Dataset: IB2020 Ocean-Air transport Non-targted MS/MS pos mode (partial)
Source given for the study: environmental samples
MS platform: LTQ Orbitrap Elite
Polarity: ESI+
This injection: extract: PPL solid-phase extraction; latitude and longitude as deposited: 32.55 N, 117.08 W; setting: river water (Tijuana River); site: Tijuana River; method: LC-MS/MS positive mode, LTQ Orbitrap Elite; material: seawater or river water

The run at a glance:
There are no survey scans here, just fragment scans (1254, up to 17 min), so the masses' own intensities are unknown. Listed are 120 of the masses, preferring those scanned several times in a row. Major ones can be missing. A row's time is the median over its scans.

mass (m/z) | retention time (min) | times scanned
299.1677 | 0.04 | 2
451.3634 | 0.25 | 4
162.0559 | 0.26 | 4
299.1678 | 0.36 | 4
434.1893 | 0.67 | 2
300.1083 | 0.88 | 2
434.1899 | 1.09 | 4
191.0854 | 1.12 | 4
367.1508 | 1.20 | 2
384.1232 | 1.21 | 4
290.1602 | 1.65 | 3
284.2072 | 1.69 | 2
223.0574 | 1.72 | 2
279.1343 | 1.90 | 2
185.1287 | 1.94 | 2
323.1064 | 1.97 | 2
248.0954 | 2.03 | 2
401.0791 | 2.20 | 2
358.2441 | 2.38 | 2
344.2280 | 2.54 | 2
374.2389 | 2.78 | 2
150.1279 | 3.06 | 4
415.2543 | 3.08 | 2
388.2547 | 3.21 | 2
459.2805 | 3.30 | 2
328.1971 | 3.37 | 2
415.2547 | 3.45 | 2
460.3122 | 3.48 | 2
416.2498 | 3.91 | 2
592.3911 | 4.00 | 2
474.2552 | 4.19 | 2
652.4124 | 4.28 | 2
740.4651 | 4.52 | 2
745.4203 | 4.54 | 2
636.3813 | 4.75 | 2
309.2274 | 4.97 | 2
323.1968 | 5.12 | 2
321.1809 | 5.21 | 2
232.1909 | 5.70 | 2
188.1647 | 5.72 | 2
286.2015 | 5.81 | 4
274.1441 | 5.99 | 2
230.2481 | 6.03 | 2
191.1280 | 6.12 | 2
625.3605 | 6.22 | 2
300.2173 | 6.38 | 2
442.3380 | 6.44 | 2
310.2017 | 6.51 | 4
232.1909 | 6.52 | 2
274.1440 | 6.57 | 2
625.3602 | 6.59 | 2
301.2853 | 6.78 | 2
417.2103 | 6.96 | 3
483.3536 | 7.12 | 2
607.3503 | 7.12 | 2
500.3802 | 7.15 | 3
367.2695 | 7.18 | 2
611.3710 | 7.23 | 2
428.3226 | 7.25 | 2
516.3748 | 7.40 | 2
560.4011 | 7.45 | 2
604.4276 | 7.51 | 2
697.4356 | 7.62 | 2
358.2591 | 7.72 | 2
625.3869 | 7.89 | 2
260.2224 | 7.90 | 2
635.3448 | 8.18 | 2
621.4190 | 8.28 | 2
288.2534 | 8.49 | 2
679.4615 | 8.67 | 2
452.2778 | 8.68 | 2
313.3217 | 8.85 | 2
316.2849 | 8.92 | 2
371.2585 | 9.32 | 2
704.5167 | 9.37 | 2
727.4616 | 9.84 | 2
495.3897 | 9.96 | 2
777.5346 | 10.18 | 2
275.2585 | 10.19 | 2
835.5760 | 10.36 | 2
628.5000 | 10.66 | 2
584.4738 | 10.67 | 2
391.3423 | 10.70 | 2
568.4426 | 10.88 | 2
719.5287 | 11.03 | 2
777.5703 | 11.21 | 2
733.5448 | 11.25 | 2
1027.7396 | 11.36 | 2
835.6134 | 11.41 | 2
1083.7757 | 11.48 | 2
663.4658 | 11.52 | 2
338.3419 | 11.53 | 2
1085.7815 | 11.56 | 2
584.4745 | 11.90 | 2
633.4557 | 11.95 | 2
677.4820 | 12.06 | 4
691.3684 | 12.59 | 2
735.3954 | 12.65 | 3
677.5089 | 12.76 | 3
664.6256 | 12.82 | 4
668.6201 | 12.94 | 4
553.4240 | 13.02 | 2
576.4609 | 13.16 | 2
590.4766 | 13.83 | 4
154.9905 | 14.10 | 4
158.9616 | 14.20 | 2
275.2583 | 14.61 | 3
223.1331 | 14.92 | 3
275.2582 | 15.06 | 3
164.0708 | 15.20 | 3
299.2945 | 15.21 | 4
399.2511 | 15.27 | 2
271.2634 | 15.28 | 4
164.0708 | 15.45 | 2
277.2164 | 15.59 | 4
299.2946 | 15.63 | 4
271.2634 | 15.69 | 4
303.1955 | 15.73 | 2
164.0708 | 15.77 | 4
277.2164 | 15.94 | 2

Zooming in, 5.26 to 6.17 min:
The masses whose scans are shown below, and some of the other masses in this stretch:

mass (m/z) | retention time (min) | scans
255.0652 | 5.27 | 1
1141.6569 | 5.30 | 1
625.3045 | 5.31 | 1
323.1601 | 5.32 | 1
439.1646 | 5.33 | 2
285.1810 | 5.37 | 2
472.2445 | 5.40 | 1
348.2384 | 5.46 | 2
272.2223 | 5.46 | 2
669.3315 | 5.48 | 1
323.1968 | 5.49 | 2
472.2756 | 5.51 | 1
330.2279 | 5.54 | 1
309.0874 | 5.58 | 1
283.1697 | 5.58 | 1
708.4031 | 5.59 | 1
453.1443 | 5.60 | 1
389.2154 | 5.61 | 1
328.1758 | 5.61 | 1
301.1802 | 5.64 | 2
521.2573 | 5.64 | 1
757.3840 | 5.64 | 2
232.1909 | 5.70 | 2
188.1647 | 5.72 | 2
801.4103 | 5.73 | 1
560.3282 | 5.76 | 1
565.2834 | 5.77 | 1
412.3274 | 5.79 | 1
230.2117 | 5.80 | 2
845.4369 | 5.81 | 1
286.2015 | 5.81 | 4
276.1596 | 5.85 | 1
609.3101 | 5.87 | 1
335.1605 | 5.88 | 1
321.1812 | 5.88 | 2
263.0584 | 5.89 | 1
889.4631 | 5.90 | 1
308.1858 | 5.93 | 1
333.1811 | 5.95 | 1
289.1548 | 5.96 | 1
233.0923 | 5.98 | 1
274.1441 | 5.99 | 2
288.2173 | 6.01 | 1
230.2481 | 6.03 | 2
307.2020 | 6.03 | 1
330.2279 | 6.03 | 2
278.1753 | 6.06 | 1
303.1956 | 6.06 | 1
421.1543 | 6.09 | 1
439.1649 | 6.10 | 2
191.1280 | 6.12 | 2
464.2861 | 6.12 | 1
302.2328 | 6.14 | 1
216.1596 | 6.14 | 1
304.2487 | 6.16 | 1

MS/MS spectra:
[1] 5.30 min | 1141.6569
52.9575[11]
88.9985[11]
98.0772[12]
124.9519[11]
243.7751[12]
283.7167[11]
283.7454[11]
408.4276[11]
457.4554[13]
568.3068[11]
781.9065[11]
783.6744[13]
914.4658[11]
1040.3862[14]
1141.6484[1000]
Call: The ion is C52H101O26+. This ion alone may not settle the call.

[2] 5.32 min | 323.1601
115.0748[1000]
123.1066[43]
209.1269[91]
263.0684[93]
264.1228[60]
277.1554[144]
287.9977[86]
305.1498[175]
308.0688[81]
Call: Best ion formula, uncertain: C16H23N2O5+.
Assigned peaks: 264.1228 C14H18NO4+; 209.1269 C11H17N2O2+; 115.0748 C6H11O2+

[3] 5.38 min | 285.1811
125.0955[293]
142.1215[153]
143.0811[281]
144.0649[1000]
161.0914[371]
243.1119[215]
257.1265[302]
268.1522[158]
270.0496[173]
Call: C14H25N2O4+; most likely C14H24N2O4 as [M+H]+. No structure assigned. Likely class: Carboxylic acids and derivatives.
Candidates for C14H24N2O4 [M+H]+, with the chance of each: CCCCCC=CC(=O)NC(CCC(N)=O)C(=O)OC (in silico) 15%; CCCCCC=CC(=O)NC(CCCC(N)=O)C(=O)O (in silico) 4%; something else 81%
Assigned peaks: 161.0914 C6H13N2O3+; 144.0649 C6H10NO3+; 143.0811 C6H11N2O2+; 142.1215 C8H16NO+; 125.0955 C8H13O+

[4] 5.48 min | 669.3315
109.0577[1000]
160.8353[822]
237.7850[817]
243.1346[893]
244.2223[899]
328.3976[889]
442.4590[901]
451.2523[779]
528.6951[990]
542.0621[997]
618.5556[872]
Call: The ion is C28H54NaO16+. This ion alone may not settle the call.

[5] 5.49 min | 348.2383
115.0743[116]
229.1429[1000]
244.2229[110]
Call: The ion is C17H34NO6+.
Assigned peaks: 229.1429 C12H21O4+; 115.0743 C6H11O2+

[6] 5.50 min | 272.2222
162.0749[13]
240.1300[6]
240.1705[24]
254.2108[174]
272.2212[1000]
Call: The ion is C15H30NO3+.
Assigned peaks: 272.2212 precursor; 254.2108 C15H28NO2+

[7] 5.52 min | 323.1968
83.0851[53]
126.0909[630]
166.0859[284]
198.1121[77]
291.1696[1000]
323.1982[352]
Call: C17H27N2O4+; most likely C17H26N2O4 as [M+H]+. No structure assigned.
Assigned peaks: 323.1982 precursor; 291.1696 C16H23N2O3+; 198.1121 C10H16NO3+; 166.0859 C9H12NO2+; 126.0909 C7H12NO+; 83.0851 C6H11+

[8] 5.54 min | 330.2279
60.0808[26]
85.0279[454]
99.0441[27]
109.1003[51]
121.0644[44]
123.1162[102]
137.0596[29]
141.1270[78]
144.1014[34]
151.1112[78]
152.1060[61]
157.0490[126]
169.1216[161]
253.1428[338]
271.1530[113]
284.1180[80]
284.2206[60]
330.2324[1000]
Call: CAR 10:1;O, C17H31NO5, [M+H]+; acylcarnitine by its class-specific fragments.
Assigned peaks: 284.2206 C16H30NO3+; 271.1530 C14H23O5+; 253.1428 C14H21O4+; 169.1216 C10H17O2+; 157.0490 C7H9O4+; 152.1060 C9H14NO+; 151.1112 C10H15O+; 144.1014 C7H14NO2+; 141.1270 C9H17O+; 137.0596 C8H9O2+; 123.1162 C9H15+; 121.0644 C8H9O+; 109.1003 C8H13+; 99.0441 C5H7O2+; 85.0279 C4H5O2+; 60.0808 C3H10N+

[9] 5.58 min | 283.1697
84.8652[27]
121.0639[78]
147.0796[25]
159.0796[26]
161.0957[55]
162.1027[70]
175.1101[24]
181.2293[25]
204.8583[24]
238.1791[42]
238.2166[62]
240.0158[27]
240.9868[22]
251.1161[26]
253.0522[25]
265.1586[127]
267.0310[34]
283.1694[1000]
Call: C19H23O2+; most likely C19H22O2 as [M+H]+. No structure assigned.

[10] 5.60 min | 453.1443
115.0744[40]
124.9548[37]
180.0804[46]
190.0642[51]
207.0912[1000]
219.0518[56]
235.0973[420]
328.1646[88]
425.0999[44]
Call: C22H22ClN6O3+; most likely C22H21ClN6O3 as [M+H]+. No structure assigned. A better scan would help confirm this.
Assigned peaks: 235.0973 C14H11N4+; 219.0518 C8H12ClN2O3+; 207.0912 C14H11N2+; 190.0642 C14H8N+; 180.0804 C13H10N+; 115.0744 C6H11O2+

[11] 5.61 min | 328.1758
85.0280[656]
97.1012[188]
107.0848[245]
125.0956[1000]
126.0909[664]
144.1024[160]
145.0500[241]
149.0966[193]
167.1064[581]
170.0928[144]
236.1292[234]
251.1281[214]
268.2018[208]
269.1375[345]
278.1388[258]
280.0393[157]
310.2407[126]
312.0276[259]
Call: The ion is C16H26NO6+. A better scan would help confirm this.
Assigned peaks: 269.1375 C14H21O5+; 167.1064 C10H15O2+; 126.0909 C7H12NO+; 125.0956 C8H13O+; 107.0848 C8H11+; 97.1012 C7H13+; 85.0280 C4H5O2+

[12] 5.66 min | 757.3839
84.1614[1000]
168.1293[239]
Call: Best ion formula, uncertain: C32H62NaO18+. This ion alone may not settle the call.

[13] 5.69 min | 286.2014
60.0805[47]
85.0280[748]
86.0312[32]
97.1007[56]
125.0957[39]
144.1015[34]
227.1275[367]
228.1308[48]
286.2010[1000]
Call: The ion is C15H28NO4+. Likely class: Fatty Acyls.
Assigned peaks: 286.2010 precursor; 227.1275 C12H19O4+; 144.1015 C7H14NO2+; 125.0957 C8H13O+; 97.1007 C7H13+; 85.0280 C4H5O2+; 60.0805 C3H10N+

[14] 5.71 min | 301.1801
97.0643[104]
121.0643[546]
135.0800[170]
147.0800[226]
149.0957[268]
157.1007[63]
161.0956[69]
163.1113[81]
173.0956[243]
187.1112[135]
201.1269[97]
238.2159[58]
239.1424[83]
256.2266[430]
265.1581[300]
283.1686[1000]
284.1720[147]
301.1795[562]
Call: C19H25O3+; most likely C19H24O3 as [M+H]+. No structure assigned. Likely class: Steroids and steroid derivatives.
Candidates for C19H24O3 [M+H]+, with the chance of each: CC12C=CC(=O)C=C1CCC1C2C(O)CC2(C)C(=O)CCC12 15%; CC12C=CC(=O)CC1=CC(O)C1C2CCC2(C)C(=O)CCC12 4%; CC12C=CC(=O)C=C1CCC1C2CC(O)C2(C)C(=O)CCC12 3%; 14-Hydroxyandrosta-1,4-diene-3,17-dione, CC12C=CC(=O)C=C1CCC1C2CCC2(C)C(=O)CCC12O 3%; something else 75%
Assigned peaks: 301.1795 precursor; 283.1686 C19H23O2+; 265.1581 C19H21O+; 239.1424 C17H19O+; 201.1269 C14H17O+; 187.1112 C13H15O+; 173.0956 C12H13O+; 163.1113 C11H15O+; 161.0956 C11H13O+; 157.1007 C12H13+; 149.0957 C10H13O+; 147.0800 C10H11O+; 135.0800 C9H11O+; 121.0643 C8H9O+; 97.0643 C6H9O+

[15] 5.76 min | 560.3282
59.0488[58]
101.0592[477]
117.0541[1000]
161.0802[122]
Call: C24H50NO13+; most likely C24H46O13 as [M+NH4]+. No structure assigned. Likely class: Carboxylic acids and derivatives.
Candidates for C24H46O13 [M+NH4]+, with the chance of each: CCOC(=O)CCOCCOCCOCCOCCOCCOCCOCCOCCOCC(=O)OC 10%; COC(=O)CCCOCCOCCOCCOCCOCCOCCOCCOCCOCC(=O)OC (in silico) 4%; COC(=O)COCCOCCOCCOCCOCCOCCOCCOCCOCCOCC(C)=O (in silico) 3%; something else 83%
Assigned peaks: 161.0802 C7H13O4+; 117.0541 C5H9O3+; 101.0592 C5H9O2+; 59.0488 C3H7O+

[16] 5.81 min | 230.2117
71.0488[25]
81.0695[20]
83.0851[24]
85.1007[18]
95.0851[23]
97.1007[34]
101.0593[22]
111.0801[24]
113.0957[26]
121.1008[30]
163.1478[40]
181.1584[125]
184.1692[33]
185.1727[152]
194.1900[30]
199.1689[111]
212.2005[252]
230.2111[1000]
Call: C13H28NO2+; most likely C13H27NO2 as [M+H]+. No structure assigned.
Assigned peaks: 230.2111 precursor; 212.2005 C13H26NO+; 199.1689 C12H23O2+; 194.1900 C13H24N+; 184.1692 C11H22NO+; 181.1584 C12H21O+; 163.1478 C12H19+; 121.1008 C9H13+; 113.0957 C7H13O+; 111.0801 C7H11O+; 101.0593 C5H9O2+; 97.1007 C7H13+; 95.0851 C7H11+; 85.1007 C6H13+; 83.0851 C6H11+; 81.0695 C6H9+; 71.0488 C4H7O+

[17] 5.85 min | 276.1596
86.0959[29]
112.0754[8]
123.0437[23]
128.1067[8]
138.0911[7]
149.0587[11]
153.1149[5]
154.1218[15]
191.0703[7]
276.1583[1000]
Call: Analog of Piperanine (O=C(C=CCCc1ccc2c(c1)OCO2)N1CCCCC1); mass difference -12.0000, -C. 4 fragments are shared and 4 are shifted. Likely C16H21NO3, observed as [M+H]+. Treat the relationship as a lead only.
Assigned peaks: 276.1583 precursor; 191.0703 C11H11O3+; 154.1218 C9H16NO+; 149.0587 C9H9O2+; 138.0911 C8H12NO+; 128.1067 C7H14NO+; 123.0437 C7H7O2+; 112.0754 C6H10NO+; 86.0959 C5H12N+

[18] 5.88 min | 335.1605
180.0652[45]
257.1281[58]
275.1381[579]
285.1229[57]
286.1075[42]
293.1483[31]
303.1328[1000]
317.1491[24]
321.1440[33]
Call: C17H23N2O5+; most likely C17H22N2O5 as [M+H]+. No structure assigned.
Assigned peaks: 303.1328 C16H19N2O4+; 285.1229 C16H17N2O3+; 275.1381 C15H19N2O3+; 257.1281 C15H17N2O2+; 180.0652 C9H10NO3+

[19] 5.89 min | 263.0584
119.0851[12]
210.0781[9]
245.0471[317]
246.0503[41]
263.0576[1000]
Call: Clonixin, Cc1c(Cl)cccc1Nc1ncccc1C(=O)O; C13H11ClN2O2, [M+H]+. No standard was run.
Candidates for C13H11ClN2O2 [M+H]+, with the chance of each: Clonixin, Cc1c(Cl)cccc1Nc1ncccc1C(=O)O 94%; something else 6%
Assigned peaks: 263.0576 precursor; 245.0471 C13H10ClN2O+

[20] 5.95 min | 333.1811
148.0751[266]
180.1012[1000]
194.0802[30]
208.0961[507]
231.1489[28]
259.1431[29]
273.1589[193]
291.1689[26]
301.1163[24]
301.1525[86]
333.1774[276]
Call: C18H25N2O4+; most likely C18H24N2O4 as [M+H]+. No structure assigned.
Assigned peaks: 333.1774 precursor; 301.1525 C17H21N2O3+; 273.1589 C16H21N2O2+; 208.0961 C11H14NO3+; 180.1012 C10H14NO2+; 148.0751 C9H10NO+

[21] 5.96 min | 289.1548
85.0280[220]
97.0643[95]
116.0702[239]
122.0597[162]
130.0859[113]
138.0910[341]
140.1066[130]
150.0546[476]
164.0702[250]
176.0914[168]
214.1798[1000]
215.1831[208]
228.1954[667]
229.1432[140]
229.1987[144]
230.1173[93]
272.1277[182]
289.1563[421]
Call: Best ion formula, uncertain: C16H21N2O3+.

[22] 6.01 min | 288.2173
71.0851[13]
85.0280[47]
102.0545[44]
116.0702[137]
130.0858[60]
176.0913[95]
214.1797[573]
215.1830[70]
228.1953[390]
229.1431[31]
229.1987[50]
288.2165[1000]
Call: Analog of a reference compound (CCCCCCCCCNC(CC(=O)O)C(=O)O); mass difference +28.0313, +C2H4. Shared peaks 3, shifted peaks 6. Likely C15H29NO4, observed as [M+H]+. Treat the relationship as a lead only.
Assigned peaks: 288.2165 precursor; 228.1953 C13H26NO2+; 214.1797 C12H24NO2+; 130.0858 C6H12NO2+; 116.0702 C5H10NO2+; 102.0545 C4H8NO2+; 71.0851 C5H11+

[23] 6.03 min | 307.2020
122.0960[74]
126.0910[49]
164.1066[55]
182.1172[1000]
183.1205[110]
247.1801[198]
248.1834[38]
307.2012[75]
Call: C17H27N2O3+; most likely C17H26N2O3 as [M+H]+. No structure assigned.
Assigned peaks: 307.2012 precursor; 247.1801 C15H23N2O+; 182.1172 C10H16NO2+; 164.1066 C10H14NO+; 126.0910 C7H12NO+; 122.0960 C8H12N+

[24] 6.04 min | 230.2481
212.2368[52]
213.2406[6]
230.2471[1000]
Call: C14H32NO+; most likely C14H31NO as [M+H]+. No structure assigned.
Assigned peaks: 230.2471 precursor; 212.2368 C14H30N+

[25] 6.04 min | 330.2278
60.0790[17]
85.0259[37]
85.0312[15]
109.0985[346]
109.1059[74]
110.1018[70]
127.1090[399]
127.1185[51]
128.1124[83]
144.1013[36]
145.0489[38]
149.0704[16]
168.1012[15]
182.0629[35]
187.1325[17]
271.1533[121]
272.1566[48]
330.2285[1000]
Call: Losses from the precursor: C3H9N to 271.1533. Small ions: 145.0489 C6H9O4+, 144.1013 C7H14NO2+. Formula: undetermined. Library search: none.

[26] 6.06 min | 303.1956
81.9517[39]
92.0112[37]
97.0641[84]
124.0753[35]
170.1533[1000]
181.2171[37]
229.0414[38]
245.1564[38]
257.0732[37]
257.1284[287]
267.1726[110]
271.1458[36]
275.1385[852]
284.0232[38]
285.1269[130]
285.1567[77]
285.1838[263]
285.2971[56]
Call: The ion is C19H27O3+. A better scan would help confirm this.

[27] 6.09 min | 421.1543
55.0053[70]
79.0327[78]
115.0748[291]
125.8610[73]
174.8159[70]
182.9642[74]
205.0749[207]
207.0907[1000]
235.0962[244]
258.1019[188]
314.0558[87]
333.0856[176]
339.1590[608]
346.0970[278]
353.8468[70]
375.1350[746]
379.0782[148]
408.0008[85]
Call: Likely Losartan Carboxaldehyde, CCCCc1nc(Cl)c(C=O)n1Cc1ccc(-c2ccccc2-c2nn[nH]n2)cc1 (C22H21ClN6O, [M+H]+). Likely class: Azoles.
Candidates for C22H21ClN6O [M+H]+, with the chance of each: Losartan Carboxaldehyde, CCCCc1nc(Cl)c(C=O)n1Cc1ccc(-c2ccccc2-c2nn[nH]n2)cc1 71%; something else 29%
Assigned peaks: 339.1590 C22H19N4+; 258.1019 C17H12N3+; 235.0962 C14H11N4+; 207.0907 C14H11N2+; 205.0749 C14H9N2+

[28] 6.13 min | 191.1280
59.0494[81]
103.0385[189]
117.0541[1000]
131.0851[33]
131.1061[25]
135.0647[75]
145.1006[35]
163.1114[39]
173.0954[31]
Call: C9H19O4+; most likely C9H18O4 as [M+H]+. No structure assigned.
Assigned peaks: 135.0647 C5H11O4+; 117.0541 C5H9O3+; 103.0385 C4H7O3+; 59.0494 C3H7O+

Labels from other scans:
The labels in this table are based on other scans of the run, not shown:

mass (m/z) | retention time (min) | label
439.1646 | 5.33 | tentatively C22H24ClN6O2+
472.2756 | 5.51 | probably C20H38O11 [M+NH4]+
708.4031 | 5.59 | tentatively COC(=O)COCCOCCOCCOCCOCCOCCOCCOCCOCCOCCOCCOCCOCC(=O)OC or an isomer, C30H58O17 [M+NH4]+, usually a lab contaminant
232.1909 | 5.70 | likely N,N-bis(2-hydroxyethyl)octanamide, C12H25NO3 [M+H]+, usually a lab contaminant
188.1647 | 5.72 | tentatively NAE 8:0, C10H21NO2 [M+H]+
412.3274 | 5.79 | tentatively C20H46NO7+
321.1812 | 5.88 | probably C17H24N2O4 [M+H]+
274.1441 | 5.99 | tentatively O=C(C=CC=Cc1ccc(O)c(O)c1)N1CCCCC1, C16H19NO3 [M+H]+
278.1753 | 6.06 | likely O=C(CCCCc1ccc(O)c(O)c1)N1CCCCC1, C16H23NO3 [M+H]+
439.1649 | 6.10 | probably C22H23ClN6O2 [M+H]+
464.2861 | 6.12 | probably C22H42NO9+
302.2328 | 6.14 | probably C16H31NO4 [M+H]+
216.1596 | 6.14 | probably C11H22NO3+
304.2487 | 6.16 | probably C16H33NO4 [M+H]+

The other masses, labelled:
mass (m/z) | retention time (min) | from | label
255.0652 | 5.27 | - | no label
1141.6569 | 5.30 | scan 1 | probably C52H101O26+
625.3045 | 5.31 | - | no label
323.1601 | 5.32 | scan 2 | tentatively C16H23N2O5+
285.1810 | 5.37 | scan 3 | probably C14H24N2O4 [M+H]+
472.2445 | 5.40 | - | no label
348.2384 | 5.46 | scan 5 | C17H34NO6+
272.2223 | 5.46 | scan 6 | C15H30NO3+
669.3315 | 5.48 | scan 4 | probably C28H54NaO16+
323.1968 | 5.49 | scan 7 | probably C17H26N2O4 [M+H]+
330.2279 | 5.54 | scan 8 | CAR 10:1;O, C17H31NO5 [M+H]+
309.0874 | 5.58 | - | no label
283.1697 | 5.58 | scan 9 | probably C19H22O2 [M+H]+
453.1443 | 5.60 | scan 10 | probably C22H21ClN6O3 [M+H]+
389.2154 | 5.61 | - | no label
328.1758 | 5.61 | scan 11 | probably C16H26NO6+
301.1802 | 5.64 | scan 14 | probably C19H24O3 [M+H]+
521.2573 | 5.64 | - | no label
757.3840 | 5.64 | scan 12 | tentatively C32H62NaO18+
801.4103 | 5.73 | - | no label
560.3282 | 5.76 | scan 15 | probably C24H46O13 [M+NH4]+
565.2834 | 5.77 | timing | probably [M+Na]+ of the molecule that gives 560.3282 (C24H46O13)
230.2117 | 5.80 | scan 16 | probably C13H27NO2 [M+H]+
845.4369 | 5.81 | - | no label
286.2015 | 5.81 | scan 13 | C15H28NO4+
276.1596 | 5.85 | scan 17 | probably C16H21NO3 [M+H]+
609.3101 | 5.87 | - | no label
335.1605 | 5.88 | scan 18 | probably C17H22N2O5 [M+H]+
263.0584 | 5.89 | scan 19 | Clonixin, C13H11ClN2O2 [M+H]+
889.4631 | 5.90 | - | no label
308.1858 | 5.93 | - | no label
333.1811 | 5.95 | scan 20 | probably C18H24N2O4 [M+H]+
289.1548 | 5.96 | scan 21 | tentatively C16H21N2O3+
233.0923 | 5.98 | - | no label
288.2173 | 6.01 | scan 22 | probably C15H29NO4 [M+H]+
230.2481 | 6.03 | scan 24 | probably C14H31NO [M+H]+
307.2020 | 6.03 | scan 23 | probably C17H26N2O3 [M+H]+
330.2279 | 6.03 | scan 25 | no label
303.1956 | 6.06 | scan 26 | probably C19H27O3+
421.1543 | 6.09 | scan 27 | likely Losartan Carboxaldehyde, C22H21ClN6O [M+H]+
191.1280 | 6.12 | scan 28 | probably C9H18O4 [M+H]+

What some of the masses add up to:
- At 5.76 min, 2 masses probably come from one molecule, C24H46O13: 560.3282 [M+NH4]+ and 565.2834 [M+Na]+.